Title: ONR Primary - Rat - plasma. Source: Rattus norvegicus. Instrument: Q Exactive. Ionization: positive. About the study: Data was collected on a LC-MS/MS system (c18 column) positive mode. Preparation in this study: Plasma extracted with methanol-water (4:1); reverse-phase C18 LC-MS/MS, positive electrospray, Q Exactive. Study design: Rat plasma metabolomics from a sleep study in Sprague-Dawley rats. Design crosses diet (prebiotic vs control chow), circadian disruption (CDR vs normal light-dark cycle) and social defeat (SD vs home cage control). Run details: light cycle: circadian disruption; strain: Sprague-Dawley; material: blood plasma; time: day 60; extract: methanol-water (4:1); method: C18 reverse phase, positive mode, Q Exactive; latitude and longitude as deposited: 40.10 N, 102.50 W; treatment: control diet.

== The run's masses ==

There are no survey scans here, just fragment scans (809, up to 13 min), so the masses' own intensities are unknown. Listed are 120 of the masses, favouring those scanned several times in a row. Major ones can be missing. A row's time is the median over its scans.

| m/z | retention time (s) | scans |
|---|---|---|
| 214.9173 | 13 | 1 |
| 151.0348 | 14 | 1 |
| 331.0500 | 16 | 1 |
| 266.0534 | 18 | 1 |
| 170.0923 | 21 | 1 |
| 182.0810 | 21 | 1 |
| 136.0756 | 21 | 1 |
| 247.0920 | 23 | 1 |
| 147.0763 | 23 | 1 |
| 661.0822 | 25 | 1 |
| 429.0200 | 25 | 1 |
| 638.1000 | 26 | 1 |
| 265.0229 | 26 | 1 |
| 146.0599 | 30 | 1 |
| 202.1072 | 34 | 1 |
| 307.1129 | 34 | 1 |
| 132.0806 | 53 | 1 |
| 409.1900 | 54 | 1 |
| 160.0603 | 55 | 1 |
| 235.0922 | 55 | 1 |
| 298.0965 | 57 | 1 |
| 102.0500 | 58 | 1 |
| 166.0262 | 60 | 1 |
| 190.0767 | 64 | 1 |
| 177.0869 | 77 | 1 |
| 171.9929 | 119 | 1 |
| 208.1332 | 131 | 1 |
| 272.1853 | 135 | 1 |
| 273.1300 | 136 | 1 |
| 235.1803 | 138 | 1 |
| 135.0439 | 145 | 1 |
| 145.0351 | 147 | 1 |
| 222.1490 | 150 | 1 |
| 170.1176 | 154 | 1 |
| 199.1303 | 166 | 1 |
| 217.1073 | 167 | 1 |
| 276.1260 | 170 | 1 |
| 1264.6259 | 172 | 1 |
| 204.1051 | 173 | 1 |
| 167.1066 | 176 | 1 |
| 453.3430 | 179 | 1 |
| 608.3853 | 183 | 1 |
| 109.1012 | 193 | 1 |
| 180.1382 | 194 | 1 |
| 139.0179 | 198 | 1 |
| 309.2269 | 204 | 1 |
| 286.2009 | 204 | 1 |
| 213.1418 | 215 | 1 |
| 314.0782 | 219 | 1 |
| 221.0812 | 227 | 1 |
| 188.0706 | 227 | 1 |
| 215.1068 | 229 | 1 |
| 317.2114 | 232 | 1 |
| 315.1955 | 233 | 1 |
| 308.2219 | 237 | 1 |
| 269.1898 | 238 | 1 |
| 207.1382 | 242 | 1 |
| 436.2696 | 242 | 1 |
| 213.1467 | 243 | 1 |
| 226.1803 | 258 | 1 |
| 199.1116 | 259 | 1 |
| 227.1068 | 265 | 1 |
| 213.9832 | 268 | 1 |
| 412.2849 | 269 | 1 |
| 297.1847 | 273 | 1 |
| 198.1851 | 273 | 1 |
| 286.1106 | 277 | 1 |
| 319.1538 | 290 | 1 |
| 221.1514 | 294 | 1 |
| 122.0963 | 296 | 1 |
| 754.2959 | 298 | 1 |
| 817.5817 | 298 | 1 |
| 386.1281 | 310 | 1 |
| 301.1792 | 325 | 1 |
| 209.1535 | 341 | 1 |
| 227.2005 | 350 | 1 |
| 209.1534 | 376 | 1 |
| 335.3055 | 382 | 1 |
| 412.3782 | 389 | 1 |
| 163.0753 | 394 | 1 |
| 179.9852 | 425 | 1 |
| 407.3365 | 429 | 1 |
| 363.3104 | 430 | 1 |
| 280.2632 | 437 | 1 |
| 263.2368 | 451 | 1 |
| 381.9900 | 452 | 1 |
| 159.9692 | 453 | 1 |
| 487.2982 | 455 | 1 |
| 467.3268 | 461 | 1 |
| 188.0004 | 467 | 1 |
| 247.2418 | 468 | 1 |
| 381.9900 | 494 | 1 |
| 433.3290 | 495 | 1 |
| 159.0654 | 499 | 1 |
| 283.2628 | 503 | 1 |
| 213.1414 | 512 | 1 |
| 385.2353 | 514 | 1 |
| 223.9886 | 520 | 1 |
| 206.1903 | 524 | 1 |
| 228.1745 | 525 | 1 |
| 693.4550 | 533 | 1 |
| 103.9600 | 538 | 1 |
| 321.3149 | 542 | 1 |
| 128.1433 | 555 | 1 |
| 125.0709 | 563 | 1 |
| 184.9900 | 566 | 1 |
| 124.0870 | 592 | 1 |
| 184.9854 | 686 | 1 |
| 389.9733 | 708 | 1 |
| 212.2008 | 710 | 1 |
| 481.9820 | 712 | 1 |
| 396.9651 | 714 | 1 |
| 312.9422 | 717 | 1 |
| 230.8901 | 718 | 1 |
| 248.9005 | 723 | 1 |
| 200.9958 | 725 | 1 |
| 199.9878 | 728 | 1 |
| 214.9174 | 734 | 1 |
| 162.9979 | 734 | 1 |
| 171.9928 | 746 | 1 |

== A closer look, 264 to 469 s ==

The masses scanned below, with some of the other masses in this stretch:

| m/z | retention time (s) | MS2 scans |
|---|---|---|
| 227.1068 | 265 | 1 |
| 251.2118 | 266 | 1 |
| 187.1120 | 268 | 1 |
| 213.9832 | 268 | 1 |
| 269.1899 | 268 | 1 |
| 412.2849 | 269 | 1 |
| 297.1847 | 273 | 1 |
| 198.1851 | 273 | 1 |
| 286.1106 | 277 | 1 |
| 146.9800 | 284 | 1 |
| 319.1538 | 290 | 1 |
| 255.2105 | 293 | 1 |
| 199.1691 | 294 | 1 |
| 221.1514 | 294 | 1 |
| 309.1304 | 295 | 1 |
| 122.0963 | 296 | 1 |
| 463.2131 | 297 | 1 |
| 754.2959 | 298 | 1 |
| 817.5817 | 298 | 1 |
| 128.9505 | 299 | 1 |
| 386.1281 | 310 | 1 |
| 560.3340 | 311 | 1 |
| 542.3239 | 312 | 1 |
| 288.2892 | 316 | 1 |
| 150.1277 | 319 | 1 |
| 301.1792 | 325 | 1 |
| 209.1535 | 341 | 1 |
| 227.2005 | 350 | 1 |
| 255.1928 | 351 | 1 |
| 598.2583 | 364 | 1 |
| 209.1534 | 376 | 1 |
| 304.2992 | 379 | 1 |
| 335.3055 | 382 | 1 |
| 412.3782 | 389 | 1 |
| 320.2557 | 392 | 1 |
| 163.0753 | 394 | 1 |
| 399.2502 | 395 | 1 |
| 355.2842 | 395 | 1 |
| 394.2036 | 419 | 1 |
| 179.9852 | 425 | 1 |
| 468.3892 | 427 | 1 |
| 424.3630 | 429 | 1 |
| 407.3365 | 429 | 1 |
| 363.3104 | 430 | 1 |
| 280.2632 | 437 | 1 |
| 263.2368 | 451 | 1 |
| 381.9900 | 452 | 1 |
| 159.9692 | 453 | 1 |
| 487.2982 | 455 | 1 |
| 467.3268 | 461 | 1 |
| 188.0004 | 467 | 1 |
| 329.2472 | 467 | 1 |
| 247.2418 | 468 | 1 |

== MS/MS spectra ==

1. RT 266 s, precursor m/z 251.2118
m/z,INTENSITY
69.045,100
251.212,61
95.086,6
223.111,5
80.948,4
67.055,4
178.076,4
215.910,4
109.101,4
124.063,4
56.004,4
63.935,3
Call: Ion C15H27N2O+, likely [M+H]+ of C15H26N2O; structure open. Confidence 0.96.
Possible structures for C15H26N2O [M+H]+ (probability): 2-imidazol-1-ylcyclododecan-1-ol, OC1CCCCCCCCCCC1n1ccnc1: 46%; 2-pyrazol-1-ylcyclododecan-1-ol, OC1CCCCCCCCCCC1n1cccn1: 10%; 1-imidazol-1-yldodecan-1-one, CCCCCCCCCCCC(=O)n1ccnc1: 3%; none of these: 41%
Fragment ions: 67.055 C5H7+ (C10H20N2O lost); 69.045 C3H5N2+ (C12H22O lost); 95.086 C7H11+ (C8H16N2O lost); 251.212 C15H27N2O+ precursor

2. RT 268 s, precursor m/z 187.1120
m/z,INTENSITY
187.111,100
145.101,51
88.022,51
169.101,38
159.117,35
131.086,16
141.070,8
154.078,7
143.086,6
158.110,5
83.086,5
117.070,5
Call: Composition C13H15O+; not identified further. Confidence 0.99.
Fragment ions: 83.086 C6H11+ (C7H4O lost); 117.070 C9H9+ (C4H6O lost); 131.086 C10H11+ (C3H4O lost); 141.070 C11H9+ (C2H6O lost); 143.086 C11H11+ (C2H4O lost); 145.101 C11H13+ (C2H2O lost); 154.078 C12H10+•; 159.117 C12H15+ (CO lost); 169.101 C13H13+ (H2O lost); 187.111 C13H15O+ precursor

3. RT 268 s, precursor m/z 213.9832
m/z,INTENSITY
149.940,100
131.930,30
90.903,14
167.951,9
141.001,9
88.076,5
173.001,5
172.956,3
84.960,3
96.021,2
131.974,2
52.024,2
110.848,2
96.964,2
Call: Reads as inorganic or metal-containing ion. Confidence 0.80.

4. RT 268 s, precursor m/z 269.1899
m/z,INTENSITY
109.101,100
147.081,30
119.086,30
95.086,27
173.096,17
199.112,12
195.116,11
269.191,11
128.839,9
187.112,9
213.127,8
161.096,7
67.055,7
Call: Composition C19H25O+; not identified further. Confidence 1.00.
Fragment ions: 67.055 C5H7+; 95.086 C7H11+ (C12H14O lost); 109.101 C8H13+ (C11H12O lost); 119.086 C9H11+ (C10H14O lost); 147.081 C10H11O+ (C9H14 lost); 161.096 C11H13O+ (C8H12 lost); 173.096 C12H13O+ (C7H12 lost); 187.112 C13H15O+ (C6H10 lost); 195.116 C15H15+ (C4H10O lost); 199.112 C14H15O+ (C5H10 lost); 213.127 C15H17O+ (C4H8 lost); 269.191 C19H25O+ precursor

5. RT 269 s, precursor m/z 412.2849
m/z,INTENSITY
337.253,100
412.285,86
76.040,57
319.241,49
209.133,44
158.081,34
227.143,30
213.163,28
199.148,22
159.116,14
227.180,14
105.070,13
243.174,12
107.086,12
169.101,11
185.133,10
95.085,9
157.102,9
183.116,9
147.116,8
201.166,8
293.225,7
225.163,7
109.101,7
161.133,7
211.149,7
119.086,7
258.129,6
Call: Composition C26H38NO3+; not identified further. Confidence 0.99. Class: Steroids and steroid derivatives.
Fragment ions: 76.040 C2H6NO2+; 95.085 C7H11+; 105.070 C8H9+; 107.086 C8H11+; 109.101 C8H13+; 119.086 C9H11+; 147.116 C11H15+; 157.102 C12H13+; 158.081 C7H12NO3+; 159.116 C12H15+; 161.133 C12H17+; 169.101 C13H13+; 183.116 C14H15+; 185.133 C14H17+; 199.148 C15H19+; 209.133 C16H17+; 213.163 C16H21+ (C10H17NO3 lost); 225.163 C17H21+ (C9H17NO3 lost); 227.143 C16H19O+ (C10H19NO2 lost); 227.180 C17H23+ (C9H15NO3 lost); 243.174 C17H23O+ (C9H15NO2 lost); 293.225 C22H29+ (C4H9NO3 lost); 319.241 C24H31+ (C2H7NO3 lost); 337.253 C24H33O+ (C2H5NO2 lost); 412.285 C26H38NO3+ precursor

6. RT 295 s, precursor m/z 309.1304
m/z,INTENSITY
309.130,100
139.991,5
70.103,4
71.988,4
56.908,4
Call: Tentative composition C14H22NaO6+. This ion alone may not settle the call.

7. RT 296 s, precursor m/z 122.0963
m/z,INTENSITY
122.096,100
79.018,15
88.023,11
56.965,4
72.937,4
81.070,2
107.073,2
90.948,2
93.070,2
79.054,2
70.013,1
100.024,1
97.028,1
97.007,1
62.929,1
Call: Ion C8H12N+, likely [M+H]+ of C8H11N; structure open.

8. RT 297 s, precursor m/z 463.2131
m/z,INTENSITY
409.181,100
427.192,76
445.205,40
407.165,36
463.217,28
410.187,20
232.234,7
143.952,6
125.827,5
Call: Mass differences fit 2 H2O to 427.192, 3 H2O to 409.181. Formula candidates: C28H32ClN2O2+ 0.30. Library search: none.

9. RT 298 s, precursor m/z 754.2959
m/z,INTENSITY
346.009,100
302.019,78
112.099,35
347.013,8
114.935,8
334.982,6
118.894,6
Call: Formula candidates: C41H44N3O11+ 0.15. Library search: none.

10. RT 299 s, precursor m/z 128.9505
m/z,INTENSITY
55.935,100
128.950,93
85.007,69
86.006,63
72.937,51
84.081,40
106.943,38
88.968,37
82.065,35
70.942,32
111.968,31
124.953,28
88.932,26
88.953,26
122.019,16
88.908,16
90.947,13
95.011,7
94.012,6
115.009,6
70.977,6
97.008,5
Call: Reads as inorganic or metal-containing ion. Confidence 0.80.

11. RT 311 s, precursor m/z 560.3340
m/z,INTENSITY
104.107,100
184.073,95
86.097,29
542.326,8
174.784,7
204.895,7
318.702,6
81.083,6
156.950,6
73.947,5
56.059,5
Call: Ion C28H51NO8P+, likely [M+H]+ of C28H50NO8P; structure open. Confidence 0.96. Class: Glycerophospholipids.
Fragment ions: 86.097 C5H12N+; 104.107 C5H14NO+; 184.073 C5H15NO4P+; 542.326 C28H49NO7P+ (H2O lost)

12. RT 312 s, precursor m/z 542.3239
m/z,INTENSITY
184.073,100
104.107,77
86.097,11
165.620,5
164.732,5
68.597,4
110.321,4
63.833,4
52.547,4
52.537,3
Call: Elutes with scan 11, and the two masses fit one molecule, C28H50NO8P, as [M+H]+ there and [M+H-H2O]+ here. From this scan alone: Probably LPC 20:5, C28H48NO7P, as [M+H]+. Confidence 0.82.
Fragment ions: 86.097 C5H12N+; 104.107 C5H14NO+; 184.073 C5H15NO4P+

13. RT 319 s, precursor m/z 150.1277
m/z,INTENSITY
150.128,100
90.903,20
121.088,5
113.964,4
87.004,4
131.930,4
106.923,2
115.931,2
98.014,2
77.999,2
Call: Composition C10H16N+; not identified further.

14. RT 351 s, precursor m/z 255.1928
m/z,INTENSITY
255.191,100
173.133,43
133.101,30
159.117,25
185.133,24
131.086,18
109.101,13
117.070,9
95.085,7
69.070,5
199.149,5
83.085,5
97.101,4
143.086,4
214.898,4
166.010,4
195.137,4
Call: No confident formula. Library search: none.

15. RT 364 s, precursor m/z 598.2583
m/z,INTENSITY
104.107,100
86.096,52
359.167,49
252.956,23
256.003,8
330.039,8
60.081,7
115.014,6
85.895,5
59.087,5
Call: By mass alone: 104.107 C5H14NO+, 86.096 C5H12N+, 60.081 C3H10N+. Commonly read as 104.107 (choline), 86.096 (leucine or isoleucine immonium), though other structures fit. No confident formula. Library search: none.

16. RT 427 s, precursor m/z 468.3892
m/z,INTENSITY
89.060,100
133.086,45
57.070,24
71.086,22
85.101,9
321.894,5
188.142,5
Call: [M+NH4]+ of C24H50O7; a weak lead is Hexaethylene glycol monododecyl ether, CCCCCCCCCCCCOCCOCCOCCOCCOCCOCCO or something close to it. Confidence 0.59. Class: Organooxygen compounds.
Fragment ions: 57.070 C4H9+; 71.086 C5H11+; 85.101 C6H13+

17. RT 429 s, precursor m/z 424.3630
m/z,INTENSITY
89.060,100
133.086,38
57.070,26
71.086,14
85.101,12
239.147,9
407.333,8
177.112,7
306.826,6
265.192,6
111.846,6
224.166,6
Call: [M+NH4]+ of C22H46O6; a weak lead is Laureth-5, CCCCCCCCCCCCOCCOCCOCCOCCOCCO or something close to it. Confidence 0.68. Class: Organooxygen compounds.
Fragment ions: 57.070 C4H9+; 71.086 C5H11+; 85.101 C6H13+

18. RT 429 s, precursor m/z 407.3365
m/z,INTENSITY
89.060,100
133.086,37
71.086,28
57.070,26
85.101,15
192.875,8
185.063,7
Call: Elutes with scan 17, and the two masses fit one molecule, C22H46O6, as [M+NH4]+ there and [M+H]+ here. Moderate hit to Laureth-5, CCCCCCCCCCCCOCCOCCOCCOCCOCCO; C22H46O6 as [M+H]+. The formula is firmer than the structure. Branching and double-bond position are not determined by this spectrum.
Fragment ions: 57.070 C4H9+; 71.086 C5H11+; 85.101 C6H13+

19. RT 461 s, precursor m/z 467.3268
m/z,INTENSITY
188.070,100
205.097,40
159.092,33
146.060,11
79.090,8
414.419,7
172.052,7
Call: A weak lead: FA 18:2 amide of tryptophan, C29H42N2O3, [M+H]+. Confidence 0.68.
Fragment ions: 146.060 C9H8NO+; 159.092 C10H11N2+; 188.070 C11H10NO2+; 205.097 C11H13N2O2+

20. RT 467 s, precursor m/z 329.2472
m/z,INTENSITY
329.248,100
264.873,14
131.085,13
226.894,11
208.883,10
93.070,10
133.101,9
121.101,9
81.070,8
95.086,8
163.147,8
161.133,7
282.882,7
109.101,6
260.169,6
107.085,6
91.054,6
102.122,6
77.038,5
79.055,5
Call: Tentative composition C22H33O2+. Confidence 0.84.
Fragment ions: 77.038 C6H5+; 79.055 C6H7+; 81.070 C6H9+; 91.054 C7H7+; 93.070 C7H9+; 95.086 C7H11+; 107.085 C8H11+; 109.101 C8H13+; 121.101 C9H13+; 131.085 C10H11+ (C12H22O2 lost); 133.101 C10H13+ (C12H20O2 lost); 161.133 C12H17+ (C10H16O2 lost); 163.147 C12H19+ (C10H14O2 lost); 329.248 C22H33O2+ precursor

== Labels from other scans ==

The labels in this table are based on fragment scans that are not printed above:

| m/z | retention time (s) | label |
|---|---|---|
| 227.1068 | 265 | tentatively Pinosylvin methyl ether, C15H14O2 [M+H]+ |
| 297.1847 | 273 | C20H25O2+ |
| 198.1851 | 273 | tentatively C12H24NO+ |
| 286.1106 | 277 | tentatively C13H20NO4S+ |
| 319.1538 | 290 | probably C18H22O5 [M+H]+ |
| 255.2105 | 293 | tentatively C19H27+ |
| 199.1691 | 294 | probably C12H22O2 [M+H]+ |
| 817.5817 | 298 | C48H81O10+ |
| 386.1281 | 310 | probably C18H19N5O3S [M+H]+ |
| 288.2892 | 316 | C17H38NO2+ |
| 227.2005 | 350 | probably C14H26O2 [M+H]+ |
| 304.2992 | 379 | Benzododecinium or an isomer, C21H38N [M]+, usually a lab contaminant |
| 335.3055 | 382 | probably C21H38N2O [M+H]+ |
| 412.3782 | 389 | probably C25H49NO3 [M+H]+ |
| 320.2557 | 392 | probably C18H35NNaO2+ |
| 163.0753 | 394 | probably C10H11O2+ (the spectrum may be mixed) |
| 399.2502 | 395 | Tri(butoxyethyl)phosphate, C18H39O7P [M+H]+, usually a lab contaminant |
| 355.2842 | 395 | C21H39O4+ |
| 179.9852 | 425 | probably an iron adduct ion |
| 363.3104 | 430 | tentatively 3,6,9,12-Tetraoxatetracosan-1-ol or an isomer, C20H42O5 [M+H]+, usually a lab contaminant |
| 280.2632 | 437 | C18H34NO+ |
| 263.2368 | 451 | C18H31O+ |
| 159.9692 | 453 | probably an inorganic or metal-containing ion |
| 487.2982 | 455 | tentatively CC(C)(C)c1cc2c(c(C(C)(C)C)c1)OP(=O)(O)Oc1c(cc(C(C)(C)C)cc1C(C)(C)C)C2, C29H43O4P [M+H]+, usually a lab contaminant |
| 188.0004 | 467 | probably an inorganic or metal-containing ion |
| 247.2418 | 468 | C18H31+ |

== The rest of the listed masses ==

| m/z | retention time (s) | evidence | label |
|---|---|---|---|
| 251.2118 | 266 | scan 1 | probably C15H26N2O [M+H]+ |
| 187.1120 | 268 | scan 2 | C13H15O+ |
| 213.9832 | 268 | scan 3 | probably an inorganic or metal-containing ion |
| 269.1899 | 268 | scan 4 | C19H25O+ |
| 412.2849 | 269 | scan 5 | C26H38NO3+ |
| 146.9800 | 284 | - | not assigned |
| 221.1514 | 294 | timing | probably [M+Na]+ of the molecule that gives 199.1691 (C12H22O2) |
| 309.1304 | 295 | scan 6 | tentatively C14H22NaO6+ |
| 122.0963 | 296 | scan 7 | probably C8H11N [M+H]+ |
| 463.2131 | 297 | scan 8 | not assigned |
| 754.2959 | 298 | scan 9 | not assigned |
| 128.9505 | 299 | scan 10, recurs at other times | probably an inorganic or metal-containing ion (perhaps background, or a peak's tail) |
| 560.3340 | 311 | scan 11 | probably C28H50NO8P [M+H]+ |
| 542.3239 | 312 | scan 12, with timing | likely LPC 20:5, C28H48NO7P [M+H]+, though it may just be [M+H-H2O]+ of the molecule that gives 560.3340 (C28H50NO8P) |
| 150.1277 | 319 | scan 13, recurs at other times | probably C10H16N+ (perhaps background, or a peak's tail) |
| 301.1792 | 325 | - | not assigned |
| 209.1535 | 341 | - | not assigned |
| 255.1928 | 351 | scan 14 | not assigned |
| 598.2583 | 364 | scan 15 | not assigned |
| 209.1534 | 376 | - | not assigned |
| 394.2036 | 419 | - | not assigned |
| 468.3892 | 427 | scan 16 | tentatively Hexaethylene glycol monododecyl ether or an isomer, C24H50O7 [M+NH4]+, usually a lab contaminant |
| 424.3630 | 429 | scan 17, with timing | probably [M+NH4]+ of the molecule that gives 407.3365 (tentatively Laureth-5 or an isomer), usually a lab contaminant |
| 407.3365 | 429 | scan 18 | tentatively Laureth-5 or an isomer, C22H46O6 [M+H]+, usually a lab contaminant |
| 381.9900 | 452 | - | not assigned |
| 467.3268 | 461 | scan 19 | tentatively FA 18:2 amide of tryptophan, C29H42N2O3 [M+H]+ |
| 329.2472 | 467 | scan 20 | tentatively C22H33O2+ |

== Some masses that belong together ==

- At 294 s, 2 masses probably come from one molecule, C12H22O2: 199.1691 [M+H]+ and 221.1514 [M+Na]+.
- At 429 s, 2 masses probably come from one molecule, tentatively Laureth-5 or an isomer (C22H46O6), usually a lab contaminant: 407.3365 [M+H]+ and 424.3630 [M+NH4]+.